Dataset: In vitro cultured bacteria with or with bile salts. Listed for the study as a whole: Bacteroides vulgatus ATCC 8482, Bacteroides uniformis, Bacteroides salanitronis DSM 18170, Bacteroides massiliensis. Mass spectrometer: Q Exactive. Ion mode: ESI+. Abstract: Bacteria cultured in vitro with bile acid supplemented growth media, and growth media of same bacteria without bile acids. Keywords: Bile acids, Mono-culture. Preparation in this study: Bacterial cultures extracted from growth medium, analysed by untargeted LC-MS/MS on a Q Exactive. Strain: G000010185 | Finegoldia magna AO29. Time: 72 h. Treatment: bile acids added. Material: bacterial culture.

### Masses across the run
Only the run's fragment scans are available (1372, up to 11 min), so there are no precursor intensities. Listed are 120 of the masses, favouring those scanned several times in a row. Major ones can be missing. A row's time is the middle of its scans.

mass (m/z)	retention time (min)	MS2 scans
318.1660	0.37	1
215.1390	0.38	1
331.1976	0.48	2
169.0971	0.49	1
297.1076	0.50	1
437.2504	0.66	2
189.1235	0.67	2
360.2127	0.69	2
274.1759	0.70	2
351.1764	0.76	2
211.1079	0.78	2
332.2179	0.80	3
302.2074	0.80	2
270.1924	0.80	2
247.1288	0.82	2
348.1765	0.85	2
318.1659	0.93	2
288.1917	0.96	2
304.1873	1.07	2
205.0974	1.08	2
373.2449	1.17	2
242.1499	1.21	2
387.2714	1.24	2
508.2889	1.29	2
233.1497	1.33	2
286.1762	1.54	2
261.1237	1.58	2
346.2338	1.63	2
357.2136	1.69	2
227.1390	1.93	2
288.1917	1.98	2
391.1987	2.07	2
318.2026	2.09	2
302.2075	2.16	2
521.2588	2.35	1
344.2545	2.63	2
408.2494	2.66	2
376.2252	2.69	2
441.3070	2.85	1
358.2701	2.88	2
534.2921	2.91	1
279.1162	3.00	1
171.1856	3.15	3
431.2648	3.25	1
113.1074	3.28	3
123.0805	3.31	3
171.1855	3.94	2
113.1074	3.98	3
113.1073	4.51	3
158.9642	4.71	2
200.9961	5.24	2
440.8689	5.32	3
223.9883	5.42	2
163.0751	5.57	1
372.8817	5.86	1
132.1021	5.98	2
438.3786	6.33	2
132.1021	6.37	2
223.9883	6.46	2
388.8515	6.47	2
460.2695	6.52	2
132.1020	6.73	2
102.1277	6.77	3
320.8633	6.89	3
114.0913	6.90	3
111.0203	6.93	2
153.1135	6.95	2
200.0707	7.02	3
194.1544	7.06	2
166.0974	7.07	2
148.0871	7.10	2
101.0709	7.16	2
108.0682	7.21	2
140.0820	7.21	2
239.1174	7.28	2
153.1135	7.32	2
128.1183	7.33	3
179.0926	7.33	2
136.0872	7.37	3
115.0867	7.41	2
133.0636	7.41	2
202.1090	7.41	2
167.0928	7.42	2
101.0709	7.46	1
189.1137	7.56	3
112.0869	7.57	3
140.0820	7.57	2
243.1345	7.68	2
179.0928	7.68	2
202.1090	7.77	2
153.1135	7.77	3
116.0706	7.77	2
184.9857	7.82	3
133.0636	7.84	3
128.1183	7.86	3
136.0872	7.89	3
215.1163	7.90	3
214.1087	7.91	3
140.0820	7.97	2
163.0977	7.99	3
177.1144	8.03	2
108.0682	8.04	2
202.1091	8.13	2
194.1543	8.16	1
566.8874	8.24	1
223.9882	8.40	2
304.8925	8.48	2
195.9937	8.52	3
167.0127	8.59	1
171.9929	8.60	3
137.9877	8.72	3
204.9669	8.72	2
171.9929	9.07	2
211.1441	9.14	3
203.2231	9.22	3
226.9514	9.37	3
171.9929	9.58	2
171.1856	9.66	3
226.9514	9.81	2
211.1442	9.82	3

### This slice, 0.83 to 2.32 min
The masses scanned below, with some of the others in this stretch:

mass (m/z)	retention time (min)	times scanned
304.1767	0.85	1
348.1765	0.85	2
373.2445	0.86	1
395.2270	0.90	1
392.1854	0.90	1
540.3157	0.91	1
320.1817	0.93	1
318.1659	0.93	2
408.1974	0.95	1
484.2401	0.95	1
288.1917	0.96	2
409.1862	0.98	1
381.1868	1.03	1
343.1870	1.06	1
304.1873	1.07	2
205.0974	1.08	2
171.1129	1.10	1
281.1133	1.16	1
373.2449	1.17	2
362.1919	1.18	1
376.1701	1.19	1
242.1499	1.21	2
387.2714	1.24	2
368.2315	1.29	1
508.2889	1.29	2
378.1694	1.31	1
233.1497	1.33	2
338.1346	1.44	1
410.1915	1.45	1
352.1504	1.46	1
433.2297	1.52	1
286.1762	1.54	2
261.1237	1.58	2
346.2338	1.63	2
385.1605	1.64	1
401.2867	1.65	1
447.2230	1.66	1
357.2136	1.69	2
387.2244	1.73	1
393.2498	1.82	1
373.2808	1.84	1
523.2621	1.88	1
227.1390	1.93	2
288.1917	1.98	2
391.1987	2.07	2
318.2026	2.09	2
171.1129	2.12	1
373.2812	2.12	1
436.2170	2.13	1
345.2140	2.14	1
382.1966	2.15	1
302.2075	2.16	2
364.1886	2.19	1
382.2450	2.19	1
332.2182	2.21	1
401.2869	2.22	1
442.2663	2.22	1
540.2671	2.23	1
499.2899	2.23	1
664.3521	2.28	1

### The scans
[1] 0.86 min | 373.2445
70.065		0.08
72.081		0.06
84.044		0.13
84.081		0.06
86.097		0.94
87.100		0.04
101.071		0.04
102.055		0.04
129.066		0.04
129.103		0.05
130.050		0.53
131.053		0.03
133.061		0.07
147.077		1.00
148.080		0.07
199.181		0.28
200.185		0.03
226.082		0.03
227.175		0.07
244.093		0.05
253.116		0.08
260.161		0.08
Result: Tentatively Ile-Ile-Gln, CCC(C)C(N)C(=O)NC(C(=O)NC(CCC(N)=O)C(=O)O)C(C)CC or a related isomer (C17H32N4O5, [M+H]+). Confidence 0.52.
Peak formulas, by exact mass:
  m/z 70.065 C4H8N+
  m/z 72.081 C4H10N+
  m/z 84.044 C4H6NO+
  m/z 84.081 C5H10N+
  m/z 86.097 C5H12N+
  m/z 129.103 C6H13N2O+
  m/z 130.050 C5H8NO3+
  m/z 133.061 C4H9N2O3+
  m/z 147.077 C5H11N2O3+
  m/z 199.181 C11H23N2O+
  m/z 227.175 C12H23N2O2+
  m/z 244.093 C9H14N3O5+
  m/z 260.161 C11H22N3O4+
Candidates for C17H32N4O5 [M+H]+, with the chance of each:
  12% Ile-Ile-Gln, CCC(C)C(N)C(=O)NC(C(=O)NC(CCC(N)=O)C(=O)O)C(C)CC
  4% Ile-Leu-Gln, CCC(C)C(N)C(=O)NC(CC(C)C)C(=O)NC(CCC(N)=O)C(=O)O
  3% Leu-Leu-Gln, CC(C)CC(N)C(=O)NC(CC(C)C)C(=O)NC(CCC(N)=O)C(=O)O
  81% something else

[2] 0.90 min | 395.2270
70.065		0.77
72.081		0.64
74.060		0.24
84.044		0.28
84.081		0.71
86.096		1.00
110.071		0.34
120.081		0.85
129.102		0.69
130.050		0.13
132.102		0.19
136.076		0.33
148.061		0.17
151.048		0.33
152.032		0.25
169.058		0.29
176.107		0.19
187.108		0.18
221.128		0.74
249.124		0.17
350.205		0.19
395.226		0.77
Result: Comes out with scan 1, and together they fit one molecule, C17H32N4O5, as [M+H]+ there and [M+Na]+ here. Tentatively Ile-Ile-Gln, CCC(C)C(N)C(=O)NC(C(=O)NC(CCC(N)=O)C(=O)O)C(C)CC or a related isomer (C17H32N4O5, [M+Na]+). Another ion of the same compound would help confirm this. Confidence 0.51.
Peak formulas, by exact mass:
  m/z 70.065 C4H8N+
  m/z 72.081 C4H10N+
  m/z 74.060 C3H8NO+
  m/z 84.044 C4H6NO+
  m/z 84.081 C5H10N+
  m/z 86.096 C5H12N+
  m/z 110.071 C5H8N3+
  m/z 120.081 C8H10N+
  m/z 129.102 C6H13N2O+
  m/z 130.050 C5H8NO3+
  m/z 132.102 C6H14NO2+
  m/z 136.076 C8H10NO+
  m/z 148.061 C5H10NO4+
  m/z 151.048 C5H8N2NaO2+
  m/z 152.032 C5H7NNaO3+
  m/z 169.058 C5H10N2NaO3+
  m/z 176.107 C11H14NO+
  m/z 187.108 C8H15N2O3+
  m/z 221.128 C12H17N2O2+
  m/z 350.205 C16H29N3NaO4+ loss of CH3NO
  m/z 395.226 C17H32N4NaO5+ (precursor)

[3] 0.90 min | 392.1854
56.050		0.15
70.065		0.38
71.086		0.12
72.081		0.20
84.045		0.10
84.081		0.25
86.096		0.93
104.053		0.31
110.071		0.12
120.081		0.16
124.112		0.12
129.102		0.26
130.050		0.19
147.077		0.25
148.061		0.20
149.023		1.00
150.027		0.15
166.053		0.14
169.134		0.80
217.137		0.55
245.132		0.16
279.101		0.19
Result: Tentatively Leu-Met-Glu, CSCCC(NC(=O)C(N)CC(C)C)C(=O)NC(CCC(=O)O)C(=O)O or a related isomer (C16H29N3O6S, [M+H]+). Confidence 0.52.
Peak formulas, by exact mass:
  m/z 56.050 C3H6N+
  m/z 70.065 C4H8N+
  m/z 71.086 C5H11+
  m/z 72.081 C4H10N+
  m/z 84.045 C4H6NO+
  m/z 84.081 C5H10N+
  m/z 86.096 C5H12N+
  m/z 104.053 C4H10NS+
  m/z 110.071 C5H8N3+
  m/z 120.081 C8H10N+
  m/z 124.112 C8H14N+
  m/z 129.102 C6H13N2O+
  m/z 130.050 C5H8NO3+
  m/z 147.077 C5H11N2O3+
  m/z 148.061 C5H10NO4+
  m/z 149.023 C8H5O3+
  m/z 166.053 C5H12NO3S+
  m/z 169.134 C9H17N2O+
  m/z 217.137 C10H21N2OS+
  m/z 245.132 C11H21N2O2S+
  m/z 279.101 C10H19N2O5S+
Candidates for C16H29N3O6S [M+H]+, with the chance of each:
  14% Leu-Met-Glu, CSCCC(NC(=O)C(N)CC(C)C)C(=O)NC(CCC(=O)O)C(=O)O
  86% something else

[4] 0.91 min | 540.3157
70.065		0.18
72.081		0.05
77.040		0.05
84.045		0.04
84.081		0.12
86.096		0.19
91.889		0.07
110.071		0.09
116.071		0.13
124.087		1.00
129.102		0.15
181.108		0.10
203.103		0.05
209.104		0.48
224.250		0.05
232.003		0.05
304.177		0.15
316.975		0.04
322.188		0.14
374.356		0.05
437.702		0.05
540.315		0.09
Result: Fragments with one fitting formula: 129.102 C6H13N2O+, 124.087 C6H10N3+, 116.071 C5H10NO2+, 110.071 C5H8N3+, 86.096 C5H12N+, 84.081 C5H10N+, 70.065 C4H8N+. Possible markers: 86.096 (leucine or isoleucine immonium), 70.065 (proline immonium).

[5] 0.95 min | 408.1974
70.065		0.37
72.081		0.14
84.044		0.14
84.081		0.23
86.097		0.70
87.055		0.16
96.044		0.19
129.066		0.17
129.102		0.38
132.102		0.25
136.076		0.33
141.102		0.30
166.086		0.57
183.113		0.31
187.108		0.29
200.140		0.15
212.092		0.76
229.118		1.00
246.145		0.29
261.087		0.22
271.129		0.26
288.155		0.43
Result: Ion C16H30N3O9+, likely [M+H]+ of C16H29N3O9; structure open. Confidence 0.96.
Peak formulas, by exact mass:
  m/z 70.065 C4H8N+
  m/z 72.081 C4H10N+
  m/z 84.044 C4H6NO+
  m/z 84.081 C5H10N+
  m/z 86.097 C5H12N+
  m/z 87.055 C3H7N2O+
  m/z 96.044 C5H6NO+
  m/z 129.066 C5H9N2O2+
  m/z 129.102 C6H13N2O+
  m/z 132.102 C6H14NO2+
  m/z 136.076 C8H10NO+
  m/z 141.102 C7H13N2O+
  m/z 166.086 C9H12NO2+
  m/z 183.113 C9H15N2O2+
  m/z 187.108 C8H15N2O3+
  m/z 200.140 C9H18N3O2+
  m/z 212.092 C10H14NO4+
  m/z 229.118 C10H17N2O4+
  m/z 246.145 C10H20N3O4+
  m/z 261.087 C13H13N2O4+
  m/z 271.129 C12H19N2O5+
  m/z 288.155 C12H22N3O5+
Candidates for C16H29N3O9 [M+H]+, with the chance of each:
  11% CC(C)CC(NC(=O)C(N)CC(=O)NC1OC(CO)C(O)C(O)C1O)C(=O)O (in silico)
  4% CCC(C)C(NC(=O)C(N)CC(=O)NC1OC(CO)C(O)C(O)C1O)C(=O)O (in silico)
  85% something else

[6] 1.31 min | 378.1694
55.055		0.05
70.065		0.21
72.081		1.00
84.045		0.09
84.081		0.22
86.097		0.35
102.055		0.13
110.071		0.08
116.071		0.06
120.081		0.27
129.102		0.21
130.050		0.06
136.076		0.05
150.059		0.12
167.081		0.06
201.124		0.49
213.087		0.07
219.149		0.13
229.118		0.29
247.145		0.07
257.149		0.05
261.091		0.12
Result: Ion C15H28N3O6S+, likely [M+H]+ of C15H27N3O6S; structure open. Confidence 0.99.
Peak formulas, by exact mass:
  m/z 55.055 C4H7+
  m/z 70.065 C4H8N+
  m/z 72.081 C4H10N+
  m/z 84.045 C4H6NO+
  m/z 84.081 C5H10N+
  m/z 86.097 C5H12N+
  m/z 102.055 C4H8NO2+
  m/z 110.071 C5H8N3+
  m/z 116.071 C5H10NO2+
  m/z 120.081 C8H10N+
  m/z 129.102 C6H13N2O+
  m/z 130.050 C5H8NO3+
  m/z 136.076 C8H10NO+
  m/z 150.059 C5H12NO2S+
  m/z 167.081 C8H11N2O2+
  m/z 201.124 C9H17N2O3+
  m/z 213.087 C9H13N2O4+
  m/z 219.149 C13H19N2O+
  m/z 229.118 C10H17N2O4+
  m/z 247.145 C14H19N2O2+
  m/z 257.149 C12H21N2O4+
  m/z 261.091 C10H17N2O4S+
Candidates for C15H27N3O6S [M+H]+, with the chance of each:
  50% Val-Glu-Met, CSCCC(NC(=O)C(CCC(=O)O)NC(=O)C(N)C(C)C)C(=O)O
  50% something else

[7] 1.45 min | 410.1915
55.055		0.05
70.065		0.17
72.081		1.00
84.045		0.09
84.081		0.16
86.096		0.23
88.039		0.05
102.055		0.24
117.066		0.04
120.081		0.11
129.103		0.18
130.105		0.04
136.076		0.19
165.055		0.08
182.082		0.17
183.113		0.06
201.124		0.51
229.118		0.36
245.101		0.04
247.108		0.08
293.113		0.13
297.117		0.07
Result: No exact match. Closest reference: Glu-Val-Phe, CC(C)C(NC(=O)C(N)CCC(=O)O)C(=O)NC(Cc1ccccc1)C(=O)O ([M+H]+ 394.1973), shifted by +15.9949 (+O). That gives C19H27N3O7 ([M+H]+). The formula is firmer than the structure.
Peak formulas, by exact mass:
  m/z 55.055 C4H7+
  m/z 70.065 C4H8N+
  m/z 72.081 C4H10N+
  m/z 84.045 C4H6NO+
  m/z 84.081 C5H10N+
  m/z 86.096 C5H12N+
  m/z 102.055 C4H8NO2+
  m/z 120.081 C8H10N+
  m/z 129.103 C6H13N2O+
  m/z 136.076 C8H10NO+
  m/z 165.055 C9H9O3+
  m/z 182.082 C9H12NO3+
  m/z 183.113 C9H15N2O2+
  m/z 201.124 C9H17N2O3+
  m/z 229.118 C10H17N2O4+

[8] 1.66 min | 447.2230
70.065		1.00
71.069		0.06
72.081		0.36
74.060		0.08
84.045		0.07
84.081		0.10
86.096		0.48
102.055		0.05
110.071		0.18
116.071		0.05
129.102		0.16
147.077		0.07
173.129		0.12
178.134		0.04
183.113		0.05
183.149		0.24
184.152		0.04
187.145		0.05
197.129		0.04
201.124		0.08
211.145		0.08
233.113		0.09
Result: Fragments with one fitting formula: 173.129 C8H17N2O2+, 147.077 C5H11N2O3+, 129.102 C6H13N2O+, 116.071 C5H10NO2+, 110.071 C5H8N3+, 86.096 C5H12N+, 84.081 C5H10N+, 84.045 C4H6NO+, 74.060 C3H8NO+, 72.081 C4H10N+, 70.065 C4H8N+. Possible markers: 110.071 (histidine immonium), 86.096 (leucine or isoleucine immonium), 70.065 (proline immonium).

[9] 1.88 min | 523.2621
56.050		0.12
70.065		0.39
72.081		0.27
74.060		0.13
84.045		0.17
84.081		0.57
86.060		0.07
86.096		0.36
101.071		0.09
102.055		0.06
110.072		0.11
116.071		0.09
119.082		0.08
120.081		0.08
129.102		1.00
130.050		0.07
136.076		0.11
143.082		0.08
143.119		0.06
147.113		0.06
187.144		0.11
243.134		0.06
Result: Fragments with one fitting formula: 147.113 C6H15N2O2+, 143.119 C7H15N2O+, 143.082 C6H11N2O2+, 136.076 C8H10NO+, 130.050 C5H8NO3+, 129.102 C6H13N2O+, 120.081 C8H10N+, 119.082 C4H11N2O2+, 116.071 C5H10NO2+, 110.072 C5H8N3+, 102.055 C4H8NO2+, 101.071 C4H9N2O+, 86.096 C5H12N+, 86.060 C4H8NO+, 84.081 C5H10N+, 84.045 C4H6NO+, 74.060 C3H8NO+, 72.081 C4H10N+, 70.065 C4H8N+, 56.050 C3H6N+. Possible markers: 86.096 (leucine or isoleucine immonium), 84.081 (lysine or pipecolate immonium), 84.045 (glutamate or glutamine fragment). Candidate ion formulas, none certain: C30H39N2O4S+ 0.24.

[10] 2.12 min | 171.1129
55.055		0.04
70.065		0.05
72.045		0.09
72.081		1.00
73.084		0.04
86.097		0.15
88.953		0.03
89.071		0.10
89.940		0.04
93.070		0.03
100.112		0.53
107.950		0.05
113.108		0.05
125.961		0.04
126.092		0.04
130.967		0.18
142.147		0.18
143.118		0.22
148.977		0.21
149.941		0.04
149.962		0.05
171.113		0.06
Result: Ion C8H15N2O2+, likely [M+H]+ of C8H14N2O2; structure open. Confidence 0.79.
Peak formulas, by exact mass:
  m/z 55.055 C4H7+
  m/z 70.065 C4H8N+
  m/z 72.045 C3H6NO+ loss of C5H9NO
  m/z 72.081 C4H10N+ loss of C4H5NO2
  m/z 86.097 C5H12N+ loss of C3H3NO2
  m/z 89.071 C3H9N2O+ loss of C5H6O
  m/z 100.112 C6H14N+ loss of C2HNO2
  m/z 113.108 C6H13N2+ loss of C2H2O2
  m/z 126.092 C7H12NO+ loss of CH3NO
  m/z 143.118 C7H15N2O+ loss of CO
  m/z 171.113 C8H15N2O2+ (precursor)
Candidates for C8H14N2O2 [M+H]+, with the chance of each:
  23% 2-methyl-5-propan-2-yl-2,5-dihydropyrazine-3,6-diol, CC1N=C(O)C(C(C)C)N=C1O
  77% something else

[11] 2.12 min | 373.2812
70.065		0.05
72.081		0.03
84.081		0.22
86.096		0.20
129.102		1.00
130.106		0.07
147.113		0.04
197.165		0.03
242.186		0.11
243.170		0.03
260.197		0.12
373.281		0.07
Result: Tentatively Lys-Ile-Leu, CCC(C)C(NC(=O)C(N)CCCCN)C(=O)NC(CC(C)C)C(=O)O or a related isomer (C18H36N4O4, [M+H]+). Confidence 0.52.
Peak formulas, by exact mass:
  m/z 70.065 C4H8N+
  m/z 84.081 C5H10N+
  m/z 86.096 C5H12N+
  m/z 129.102 C6H13N2O+
  m/z 147.113 C6H15N2O2+
  m/z 242.186 C12H24N3O2+
  m/z 260.197 C12H26N3O3+
  m/z 373.281 C18H37N4O4+ (precursor)

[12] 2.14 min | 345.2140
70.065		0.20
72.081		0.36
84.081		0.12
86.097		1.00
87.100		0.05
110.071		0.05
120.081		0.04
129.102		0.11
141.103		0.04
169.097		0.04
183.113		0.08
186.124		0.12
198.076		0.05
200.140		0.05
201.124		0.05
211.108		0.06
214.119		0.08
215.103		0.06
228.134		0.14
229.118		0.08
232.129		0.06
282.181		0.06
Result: Tentatively Ile-Asn-Val, CCC(C)C(N)C(=O)NC(CC(N)=O)C(=O)NC(C(=O)O)C(C)C or a related isomer (C15H28N4O5, [M+H]+). Confidence 0.52.
Peak formulas, by exact mass:
  m/z 70.065 C4H8N+
  m/z 72.081 C4H10N+
  m/z 84.081 C5H10N+
  m/z 86.097 C5H12N+
  m/z 110.071 C5H8N3+
  m/z 120.081 C8H10N+
  m/z 129.102 C6H13N2O+
  m/z 141.103 C7H13N2O+
  m/z 169.097 C8H13N2O2+
  m/z 183.113 C9H15N2O2+
  m/z 186.124 C8H16N3O2+
  m/z 198.076 C9H12NO4+
  m/z 200.140 C9H18N3O2+
  m/z 201.124 C9H17N2O3+
  m/z 211.108 C10H15N2O3+
  m/z 214.119 C9H16N3O3+
  m/z 215.103 C9H15N2O4+
  m/z 228.134 C10H18N3O3+
  m/z 229.118 C10H17N2O4+
  m/z 232.129 C9H18N3O4+
  m/z 282.181 C14H24N3O3+ loss of CH5NO2
Candidates for C15H28N4O5 [M+H]+, with the chance of each:
  38% Ile-Asn-Val, CCC(C)C(N)C(=O)NC(CC(N)=O)C(=O)NC(C(=O)O)C(C)C
  7% Leu-Asn-Val, CC(C)CC(N)C(=O)NC(CC(N)=O)C(=O)NC(C(=O)O)C(C)C
  55% something else

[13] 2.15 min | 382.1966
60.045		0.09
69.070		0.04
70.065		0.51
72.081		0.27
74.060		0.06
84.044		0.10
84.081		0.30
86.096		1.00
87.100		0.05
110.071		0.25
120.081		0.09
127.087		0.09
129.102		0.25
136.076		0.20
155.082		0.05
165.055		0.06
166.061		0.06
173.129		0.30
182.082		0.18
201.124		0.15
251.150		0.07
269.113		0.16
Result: Tentatively Ile-Ser-Tyr, CCC(C)C(N)C(=O)NC(CO)C(=O)NC(Cc1ccc(O)cc1)C(=O)O or a related isomer (C18H27N3O6, [M+H]+). Confidence 0.52.
Peak formulas, by exact mass:
  m/z 60.045 C2H6NO+
  m/z 69.070 C5H9+
  m/z 70.065 C4H8N+
  m/z 72.081 C4H10N+
  m/z 74.060 C3H8NO+
  m/z 84.044 C4H6NO+
  m/z 84.081 C5H10N+
  m/z 86.096 C5H12N+
  m/z 110.071 C5H8N3+
  m/z 120.081 C8H10N+
  m/z 127.087 C6H11N2O+
  m/z 129.102 C6H13N2O+
  m/z 136.076 C8H10NO+
  m/z 155.082 C7H11N2O2+
  m/z 165.055 C9H9O3+
  m/z 166.061 C7H8N3O2+
  m/z 173.129 C8H17N2O2+
  m/z 182.082 C9H12NO3+
  m/z 201.124 C9H17N2O3+
  m/z 251.150 C11H23O6+
  m/z 269.113 C12H17N2O5+
Candidates for C18H27N3O6 [M+H]+, with the chance of each:
  14% Ile-Ser-Tyr, CCC(C)C(N)C(=O)NC(CO)C(=O)NC(Cc1ccc(O)cc1)C(=O)O
  4% Leu-Ser-Tyr, CC(C)CC(N)C(=O)NC(CO)C(=O)NC(Cc1ccc(O)cc1)C(=O)O
  82% something else

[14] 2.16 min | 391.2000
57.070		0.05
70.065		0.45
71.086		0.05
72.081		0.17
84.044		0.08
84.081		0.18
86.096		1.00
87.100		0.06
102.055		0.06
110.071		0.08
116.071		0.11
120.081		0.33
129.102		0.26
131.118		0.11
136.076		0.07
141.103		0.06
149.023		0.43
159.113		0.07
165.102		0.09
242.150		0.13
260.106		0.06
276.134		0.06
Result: Fragments with one fitting formula: 165.102 C9H13N2O+, 159.113 C7H15N2O2+, 141.103 C7H13N2O+, 136.076 C8H10NO+, 131.118 C6H15N2O+, 129.102 C6H13N2O+, 120.081 C8H10N+, 116.071 C5H10NO2+, 110.071 C5H8N3+, 102.055 C4H8NO2+, 86.096 C5H12N+, 84.081 C5H10N+, 84.044 C4H6NO+, 72.081 C4H10N+, 71.086 C5H11+, 70.065 C4H8N+. Possible markers: 120.081 (phenylalanine immonium), 86.096 (leucine or isoleucine immonium), 84.081 (lysine or pipecolate immonium).

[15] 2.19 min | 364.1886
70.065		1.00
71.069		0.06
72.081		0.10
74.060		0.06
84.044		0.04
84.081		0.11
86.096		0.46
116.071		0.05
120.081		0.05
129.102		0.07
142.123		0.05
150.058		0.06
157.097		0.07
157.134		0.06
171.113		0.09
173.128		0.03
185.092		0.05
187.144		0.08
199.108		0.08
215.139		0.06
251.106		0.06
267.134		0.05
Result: Tentative composition C15H30N3O5S+. Confidence 0.60.
Peak formulas, by exact mass:
  m/z 70.065 C4H8N+
  m/z 72.081 C4H10N+
  m/z 74.060 C3H8NO+
  m/z 84.081 C5H10N+
  m/z 86.096 C5H12N+
  m/z 116.071 C5H10NO2+
  m/z 120.081 C8H10N+
  m/z 129.102 C6H13N2O+
  m/z 142.123 C8H16NO+
  m/z 150.058 C5H12NO2S+
  m/z 157.097 C7H13N2O2+
  m/z 157.134 C8H17N2O+
  m/z 171.113 C8H15N2O2+
  m/z 185.092 C8H13N2O3+
  m/z 187.144 C9H19N2O2+
  m/z 199.108 C9H15N2O3+
  m/z 215.139 C10H19N2O3+
  m/z 251.106 C9H19N2O4S+
  m/z 267.134 C13H19N2O4+
Candidates for C15H29N3O5S [M+H]+, with the chance of each:
  25% Ile-Thr-Met, CCC(C)C(N)C(=O)NC(C(=O)NC(CCSC)C(=O)O)C(C)O
  5% Leu-Thr-Met, CSCCC(NC(=O)C(NC(=O)C(N)CC(C)C)C(C)O)C(=O)O
  70% something else

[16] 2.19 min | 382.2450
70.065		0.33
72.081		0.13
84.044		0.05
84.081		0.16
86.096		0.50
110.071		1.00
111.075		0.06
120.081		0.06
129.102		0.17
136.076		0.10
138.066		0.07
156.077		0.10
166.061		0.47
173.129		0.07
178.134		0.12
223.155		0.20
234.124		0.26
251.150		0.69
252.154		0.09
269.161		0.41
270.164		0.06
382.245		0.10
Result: Tentatively CCC(C)C(NC(=O)C(Cc1cnc[nH]1)NC(=O)C(N)CC(C)C)C(=O)O or a related isomer (C18H31N5O4, [M+H]+). Confidence 0.52.
Peak formulas, by exact mass:
  m/z 70.065 C4H8N+
  m/z 72.081 C4H10N+
  m/z 84.044 C4H6NO+
  m/z 84.081 C5H10N+
  m/z 86.096 C5H12N+
  m/z 110.071 C5H8N3+
  m/z 120.081 C8H10N+
  m/z 129.102 C6H13N2O+
  m/z 136.076 C8H10NO+
  m/z 138.066 C6H8N3O+
  m/z 156.077 C6H10N3O2+
  m/z 166.061 C7H8N3O2+
  m/z 173.129 C8H17N2O2+
  m/z 178.134 C10H16N3+
  m/z 223.155 C11H19N4O+
  m/z 234.124 C12H16N3O2+
  m/z 251.150 C12H19N4O2+
  m/z 269.161 C12H21N4O3+
  m/z 382.245 C18H32N5O4+ (precursor)

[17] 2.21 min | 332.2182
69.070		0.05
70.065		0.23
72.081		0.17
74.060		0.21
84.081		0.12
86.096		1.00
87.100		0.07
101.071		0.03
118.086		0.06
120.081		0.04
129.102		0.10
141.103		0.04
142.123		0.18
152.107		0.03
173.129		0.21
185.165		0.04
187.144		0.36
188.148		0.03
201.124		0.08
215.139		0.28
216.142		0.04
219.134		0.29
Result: Tentatively Ile-Thr-Val, CCC(C)C(N)C(=O)NC(C(=O)NC(C(=O)O)C(C)C)C(C)O or a related isomer (C15H29N3O5, [M+H]+). Confidence 0.52. Likely class: Polypeptides.
Peak formulas, by exact mass:
  m/z 69.070 C5H9+
  m/z 70.065 C4H8N+
  m/z 72.081 C4H10N+
  m/z 74.060 C3H8NO+
  m/z 84.081 C5H10N+
  m/z 86.096 C5H12N+
  m/z 118.086 C5H12NO2+
  m/z 120.081 C8H10N+
  m/z 129.102 C6H13N2O+
  m/z 141.103 C7H13N2O+
  m/z 142.123 C8H16NO+
  m/z 173.129 C8H17N2O2+
  m/z 185.165 C10H21N2O+
  m/z 187.144 C9H19N2O2+
  m/z 201.124 C9H17N2O3+
  m/z 215.139 C10H19N2O3+
  m/z 219.134 C9H19N2O4+
Candidates for C15H29N3O5 [M+H]+, with the chance of each:
  41% Ile-Thr-Val, CCC(C)C(N)C(=O)NC(C(=O)NC(C(=O)O)C(C)C)C(C)O
  7% Leu-Thr-Val, CC(C)CC(N)C(=O)NC(C(=O)NC(C(=O)O)C(C)C)C(C)O
  52% something else

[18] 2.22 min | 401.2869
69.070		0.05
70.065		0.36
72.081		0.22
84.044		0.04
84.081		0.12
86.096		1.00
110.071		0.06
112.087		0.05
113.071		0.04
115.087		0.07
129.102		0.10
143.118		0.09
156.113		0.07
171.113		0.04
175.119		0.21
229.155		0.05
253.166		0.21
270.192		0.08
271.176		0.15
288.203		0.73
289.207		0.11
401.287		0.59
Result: Tentatively Ile-Arg-Leu, CCC(C)C(N)C(=O)NC(CCCN=C(N)N)C(=O)NC(CC(C)C)C(=O)O or a related isomer (C18H36N6O4, [M+H]+). Confidence 0.52. Likely class: Polypeptides.
Peak formulas, by exact mass:
  m/z 69.070 C5H9+
  m/z 70.065 C4H8N+
  m/z 72.081 C4H10N+
  m/z 84.044 C4H6NO+
  m/z 84.081 C5H10N+
  m/z 86.096 C5H12N+
  m/z 110.071 C5H8N3+
  m/z 112.087 C5H10N3+
  m/z 113.071 C5H9N2O+
  m/z 115.087 C5H11N2O+
  m/z 129.102 C6H13N2O+
  m/z 143.118 C7H15N2O+
  m/z 156.113 C7H14N3O+
  m/z 171.113 C8H15N2O2+
  m/z 175.119 C6H15N4O2+
  m/z 229.155 C11H21N2O3+
  m/z 253.166 C12H21N4O2+
  m/z 270.192 C12H24N5O2+
  m/z 271.176 C12H23N4O3+
  m/z 288.203 C12H26N5O3+
  m/z 401.287 C18H37N6O4+ (precursor)

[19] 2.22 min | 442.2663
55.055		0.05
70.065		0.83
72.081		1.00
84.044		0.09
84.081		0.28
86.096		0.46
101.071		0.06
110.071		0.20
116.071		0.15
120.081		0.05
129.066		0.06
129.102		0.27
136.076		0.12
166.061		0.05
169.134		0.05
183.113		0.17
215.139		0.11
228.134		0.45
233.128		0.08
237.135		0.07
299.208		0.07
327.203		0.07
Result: Ion C20H36N5O6+, likely [M+H]+ of C20H35N5O6; structure open. Confidence 0.81.
Peak formulas, by exact mass:
  m/z 55.055 C4H7+
  m/z 70.065 C4H8N+
  m/z 72.081 C4H10N+
  m/z 84.044 C4H6NO+
  m/z 84.081 C5H10N+
  m/z 86.096 C5H12N+
  m/z 101.071 C4H9N2O+
  m/z 110.071 C5H8N3+
  m/z 116.071 C5H10NO2+
  m/z 120.081 C8H10N+
  m/z 129.066 C5H9N2O2+
  m/z 129.102 C6H13N2O+
  m/z 136.076 C8H10NO+
  m/z 166.061 C7H8N3O2+
  m/z 169.134 C9H17N2O+
  m/z 183.113 C9H15N2O2+
  m/z 215.139 C10H19N2O3+
  m/z 228.134 C10H18N3O3+
  m/z 233.128 C13H17N2O2+
  m/z 237.135 C11H17N4O2+
  m/z 299.208 C14H27N4O3+
  m/z 327.203 C15H27N4O4+

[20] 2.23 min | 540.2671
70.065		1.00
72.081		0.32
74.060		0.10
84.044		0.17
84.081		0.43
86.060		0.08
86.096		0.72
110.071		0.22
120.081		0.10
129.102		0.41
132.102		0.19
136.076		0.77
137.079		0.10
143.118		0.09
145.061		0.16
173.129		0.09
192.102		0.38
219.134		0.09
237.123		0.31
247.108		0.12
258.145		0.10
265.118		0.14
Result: Tentative composition C24H38N5O9+. Confidence 0.51.
Peak formulas, by exact mass:
  m/z 70.065 C4H8N+
  m/z 72.081 C4H10N+
  m/z 74.060 C3H8NO+
  m/z 84.044 C4H6NO+
  m/z 84.081 C5H10N+
  m/z 86.060 C4H8NO+
  m/z 86.096 C5H12N+
  m/z 110.071 C5H8N3+
  m/z 120.081 C8H10N+
  m/z 129.102 C6H13N2O+
  m/z 132.102 C6H14NO2+
  m/z 136.076 C8H10NO+
  m/z 143.118 C7H15N2O+
  m/z 145.061 C5H9N2O3+
  m/z 173.129 C8H17N2O2+
  m/z 192.102 C11H14NO2+
  m/z 219.134 C9H19N2O4+
  m/z 237.123 C12H17N2O3+
  m/z 247.108 C13H15N2O3+
  m/z 258.145 C11H20N3O4+
  m/z 265.118 C13H17N2O4+

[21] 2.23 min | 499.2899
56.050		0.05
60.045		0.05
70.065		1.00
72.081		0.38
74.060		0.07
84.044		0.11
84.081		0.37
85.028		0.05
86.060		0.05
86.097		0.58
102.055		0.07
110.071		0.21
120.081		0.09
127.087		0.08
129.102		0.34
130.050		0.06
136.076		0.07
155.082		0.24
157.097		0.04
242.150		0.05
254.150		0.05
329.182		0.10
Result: Ion C22H39N6O7+, likely [M+H]+ of C22H38N6O7; structure open. A better scan would help confirm this. Confidence 0.71.
Peak formulas, by exact mass:
  m/z 56.050 C3H6N+
  m/z 60.045 C2H6NO+
  m/z 70.065 C4H8N+
  m/z 72.081 C4H10N+
  m/z 74.060 C3H8NO+
  m/z 84.044 C4H6NO+
  m/z 84.081 C5H10N+
  m/z 85.028 C4H5O2+
  m/z 86.060 C4H8NO+
  m/z 86.097 C5H12N+
  m/z 102.055 C4H8NO2+
  m/z 110.071 C5H8N3+
  m/z 120.081 C8H10N+
  m/z 127.087 C6H11N2O+
  m/z 129.102 C6H13N2O+
  m/z 130.050 C5H8NO3+
  m/z 136.076 C8H10NO+
  m/z 155.082 C7H11N2O2+
  m/z 157.097 C7H13N2O2+
  m/z 242.150 C11H20N3O3+
  m/z 254.150 C12H20N3O3+
  m/z 329.182 C14H25N4O5+

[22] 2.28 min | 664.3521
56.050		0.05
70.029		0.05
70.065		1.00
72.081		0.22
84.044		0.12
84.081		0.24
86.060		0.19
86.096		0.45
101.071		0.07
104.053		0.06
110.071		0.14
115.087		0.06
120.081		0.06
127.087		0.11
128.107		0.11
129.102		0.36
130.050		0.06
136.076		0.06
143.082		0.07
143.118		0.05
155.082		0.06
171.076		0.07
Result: Fragments with one fitting formula: 171.076 C7H11N2O3+, 155.082 C7H11N2O2+, 143.118 C7H15N2O+, 143.082 C6H11N2O2+, 136.076 C8H10NO+, 130.050 C5H8NO3+, 129.102 C6H13N2O+, 128.107 C7H14NO+, 127.087 C6H11N2O+, 120.081 C8H10N+, 115.087 C5H11N2O+, 110.071 C5H8N3+, 101.071 C4H9N2O+, 86.096 C5H12N+, 86.060 C4H8NO+, 84.081 C5H10N+, 84.044 C4H6NO+, 72.081 C4H10N+, 70.065 C4H8N+, 56.050 C3H6N+. Possible markers: 86.096 (leucine or isoleucine immonium), 84.081 (lysine or pipecolate immonium), 70.065 (proline immonium).

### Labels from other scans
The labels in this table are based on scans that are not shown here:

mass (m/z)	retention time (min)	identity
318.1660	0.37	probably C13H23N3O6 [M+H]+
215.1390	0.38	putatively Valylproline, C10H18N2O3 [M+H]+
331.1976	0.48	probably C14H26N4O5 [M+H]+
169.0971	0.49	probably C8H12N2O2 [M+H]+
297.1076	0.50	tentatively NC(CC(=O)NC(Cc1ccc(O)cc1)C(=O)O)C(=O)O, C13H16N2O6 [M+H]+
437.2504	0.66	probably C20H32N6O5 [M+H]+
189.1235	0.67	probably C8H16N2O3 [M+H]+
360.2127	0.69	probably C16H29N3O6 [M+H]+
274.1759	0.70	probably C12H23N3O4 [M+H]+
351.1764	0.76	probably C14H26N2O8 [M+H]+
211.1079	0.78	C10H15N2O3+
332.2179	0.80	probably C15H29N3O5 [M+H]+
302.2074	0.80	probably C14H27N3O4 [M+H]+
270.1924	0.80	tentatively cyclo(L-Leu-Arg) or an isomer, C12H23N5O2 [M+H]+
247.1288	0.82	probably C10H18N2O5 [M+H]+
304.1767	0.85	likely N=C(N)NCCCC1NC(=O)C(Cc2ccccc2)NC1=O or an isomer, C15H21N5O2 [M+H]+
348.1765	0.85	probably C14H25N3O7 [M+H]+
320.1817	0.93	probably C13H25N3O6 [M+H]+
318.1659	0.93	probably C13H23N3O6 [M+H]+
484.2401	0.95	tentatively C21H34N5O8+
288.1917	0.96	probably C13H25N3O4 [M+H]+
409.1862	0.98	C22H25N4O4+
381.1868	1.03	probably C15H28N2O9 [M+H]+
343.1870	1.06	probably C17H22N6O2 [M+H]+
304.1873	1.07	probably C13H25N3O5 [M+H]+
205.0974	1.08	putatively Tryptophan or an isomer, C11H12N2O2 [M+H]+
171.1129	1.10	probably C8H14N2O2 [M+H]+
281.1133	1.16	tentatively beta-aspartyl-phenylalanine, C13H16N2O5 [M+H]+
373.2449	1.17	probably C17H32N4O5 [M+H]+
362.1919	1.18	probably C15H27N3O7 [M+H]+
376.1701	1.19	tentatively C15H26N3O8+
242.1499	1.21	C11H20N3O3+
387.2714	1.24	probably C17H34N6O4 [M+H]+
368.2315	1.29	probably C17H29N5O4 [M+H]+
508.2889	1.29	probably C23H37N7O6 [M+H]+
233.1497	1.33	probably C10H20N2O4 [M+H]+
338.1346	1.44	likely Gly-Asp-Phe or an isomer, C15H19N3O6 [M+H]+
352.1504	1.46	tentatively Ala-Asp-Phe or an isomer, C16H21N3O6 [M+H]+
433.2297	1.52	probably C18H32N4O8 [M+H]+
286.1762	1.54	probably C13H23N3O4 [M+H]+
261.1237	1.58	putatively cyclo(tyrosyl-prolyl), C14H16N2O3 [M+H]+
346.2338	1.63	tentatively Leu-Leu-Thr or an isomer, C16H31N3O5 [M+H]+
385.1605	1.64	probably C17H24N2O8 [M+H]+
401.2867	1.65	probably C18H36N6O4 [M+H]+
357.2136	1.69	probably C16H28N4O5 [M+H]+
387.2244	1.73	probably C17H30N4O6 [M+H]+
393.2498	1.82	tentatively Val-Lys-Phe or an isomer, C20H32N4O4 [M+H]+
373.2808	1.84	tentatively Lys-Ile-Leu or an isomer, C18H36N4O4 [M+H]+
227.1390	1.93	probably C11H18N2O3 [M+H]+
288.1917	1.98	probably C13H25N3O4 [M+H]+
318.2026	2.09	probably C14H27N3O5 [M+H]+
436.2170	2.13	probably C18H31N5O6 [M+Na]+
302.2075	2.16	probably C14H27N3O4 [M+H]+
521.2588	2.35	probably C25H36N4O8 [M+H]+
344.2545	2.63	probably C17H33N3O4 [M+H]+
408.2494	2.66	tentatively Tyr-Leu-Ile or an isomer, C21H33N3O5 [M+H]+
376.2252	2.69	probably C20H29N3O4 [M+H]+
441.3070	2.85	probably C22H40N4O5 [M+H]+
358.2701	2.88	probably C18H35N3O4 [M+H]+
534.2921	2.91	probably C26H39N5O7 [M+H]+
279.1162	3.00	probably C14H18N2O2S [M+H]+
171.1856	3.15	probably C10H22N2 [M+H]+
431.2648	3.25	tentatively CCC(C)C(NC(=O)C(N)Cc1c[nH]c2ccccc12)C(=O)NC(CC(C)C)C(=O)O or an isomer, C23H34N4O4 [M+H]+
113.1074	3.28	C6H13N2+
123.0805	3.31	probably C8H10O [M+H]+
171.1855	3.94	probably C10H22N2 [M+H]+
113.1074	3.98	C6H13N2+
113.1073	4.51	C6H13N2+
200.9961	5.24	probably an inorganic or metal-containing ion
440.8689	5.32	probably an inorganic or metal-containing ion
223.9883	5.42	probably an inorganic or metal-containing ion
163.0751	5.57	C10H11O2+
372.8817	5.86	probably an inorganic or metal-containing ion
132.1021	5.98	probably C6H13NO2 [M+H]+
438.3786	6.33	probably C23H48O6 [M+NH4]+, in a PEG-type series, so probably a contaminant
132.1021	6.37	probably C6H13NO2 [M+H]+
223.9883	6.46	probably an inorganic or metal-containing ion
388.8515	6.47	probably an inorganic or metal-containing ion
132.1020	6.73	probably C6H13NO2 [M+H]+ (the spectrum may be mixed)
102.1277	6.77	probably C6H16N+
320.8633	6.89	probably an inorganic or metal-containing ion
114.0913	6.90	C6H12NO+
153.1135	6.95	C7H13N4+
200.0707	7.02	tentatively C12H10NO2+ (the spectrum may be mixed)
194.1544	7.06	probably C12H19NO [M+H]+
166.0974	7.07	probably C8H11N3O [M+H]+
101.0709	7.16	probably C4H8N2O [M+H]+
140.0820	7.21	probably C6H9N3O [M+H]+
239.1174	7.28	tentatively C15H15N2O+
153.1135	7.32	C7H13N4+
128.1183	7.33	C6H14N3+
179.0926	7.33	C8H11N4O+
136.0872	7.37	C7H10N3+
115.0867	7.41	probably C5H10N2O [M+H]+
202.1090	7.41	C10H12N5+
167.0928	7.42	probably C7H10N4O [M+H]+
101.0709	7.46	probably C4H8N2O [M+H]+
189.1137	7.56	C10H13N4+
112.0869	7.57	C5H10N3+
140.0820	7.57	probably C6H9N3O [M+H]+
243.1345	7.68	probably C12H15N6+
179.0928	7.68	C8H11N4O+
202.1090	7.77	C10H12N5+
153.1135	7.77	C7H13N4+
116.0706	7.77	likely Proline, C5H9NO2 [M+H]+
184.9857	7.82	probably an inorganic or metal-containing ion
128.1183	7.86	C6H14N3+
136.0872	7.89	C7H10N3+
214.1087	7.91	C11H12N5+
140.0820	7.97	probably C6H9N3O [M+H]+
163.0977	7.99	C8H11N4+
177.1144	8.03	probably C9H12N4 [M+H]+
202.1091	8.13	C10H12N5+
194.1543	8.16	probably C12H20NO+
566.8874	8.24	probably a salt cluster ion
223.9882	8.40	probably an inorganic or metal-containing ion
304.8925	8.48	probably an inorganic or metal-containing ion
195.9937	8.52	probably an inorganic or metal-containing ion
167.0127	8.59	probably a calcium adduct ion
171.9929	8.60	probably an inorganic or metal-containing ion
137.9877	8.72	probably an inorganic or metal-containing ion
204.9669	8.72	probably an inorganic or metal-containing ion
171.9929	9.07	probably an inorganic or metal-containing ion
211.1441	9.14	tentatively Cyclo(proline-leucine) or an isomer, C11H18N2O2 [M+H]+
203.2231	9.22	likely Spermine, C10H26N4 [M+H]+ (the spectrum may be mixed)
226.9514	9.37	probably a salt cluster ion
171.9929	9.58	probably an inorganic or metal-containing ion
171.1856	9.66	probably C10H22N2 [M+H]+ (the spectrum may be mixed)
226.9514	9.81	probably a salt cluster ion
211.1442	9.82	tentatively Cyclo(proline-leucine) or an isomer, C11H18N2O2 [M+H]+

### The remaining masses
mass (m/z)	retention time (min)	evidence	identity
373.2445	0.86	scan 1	tentatively Ile-Ile-Gln or an isomer, C17H32N4O5 [M+H]+
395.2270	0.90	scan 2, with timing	probably [M+Na]+ of the molecule that gives 373.2445 (tentatively Ile-Ile-Gln or an isomer)
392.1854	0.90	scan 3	tentatively Leu-Met-Glu or an isomer, C16H29N3O6S [M+H]+
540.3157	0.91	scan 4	no label
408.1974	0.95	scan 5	probably C16H29N3O9 [M+H]+
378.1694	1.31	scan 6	probably C15H27N3O6S [M+H]+
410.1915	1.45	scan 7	probably C19H27N3O7 [M+H]+
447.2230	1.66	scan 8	no label
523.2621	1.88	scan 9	no label
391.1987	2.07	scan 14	no label
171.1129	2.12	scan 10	probably C8H14N2O2 [M+H]+
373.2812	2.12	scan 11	tentatively Lys-Ile-Leu or an isomer, C18H36N4O4 [M+H]+
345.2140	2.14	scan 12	tentatively Ile-Asn-Val or an isomer, C15H28N4O5 [M+H]+
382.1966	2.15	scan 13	tentatively Ile-Ser-Tyr or an isomer, C18H27N3O6 [M+H]+
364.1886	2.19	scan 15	tentatively C15H30N3O5S+
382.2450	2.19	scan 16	tentatively CCC(C)C(NC(=O)C(Cc1cnc[nH]1)NC(=O)C(N)CC(C)C)C(=O)O or an isomer, C18H31N5O4 [M+H]+
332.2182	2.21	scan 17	tentatively Ile-Thr-Val or an isomer, C15H29N3O5 [M+H]+
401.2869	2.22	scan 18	tentatively Ile-Arg-Leu or an isomer, C18H36N6O4 [M+H]+
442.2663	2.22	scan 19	probably C20H35N5O6 [M+H]+
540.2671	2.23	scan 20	tentatively C24H38N5O9+
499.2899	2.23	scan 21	probably C22H38N6O7 [M+H]+
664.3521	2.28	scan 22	no label
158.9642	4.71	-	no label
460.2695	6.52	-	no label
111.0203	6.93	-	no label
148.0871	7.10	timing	probably [M+H-H2O]+ of the molecule that gives 166.0974 (C8H11N3O)
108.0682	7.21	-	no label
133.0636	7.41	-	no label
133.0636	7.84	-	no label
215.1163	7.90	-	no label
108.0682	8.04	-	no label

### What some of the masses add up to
- At 0.86 min, 2 masses probably come from one molecule, tentatively Ile-Ile-Gln or an isomer (C17H32N4O5): 373.2445 [M+H]+ and 395.2270 [M+Na]+.
- At 7.07 min, 2 masses probably come from one molecule, C8H11N3O: 166.0974 [M+H]+ and 148.0871 [M+H-H2O]+.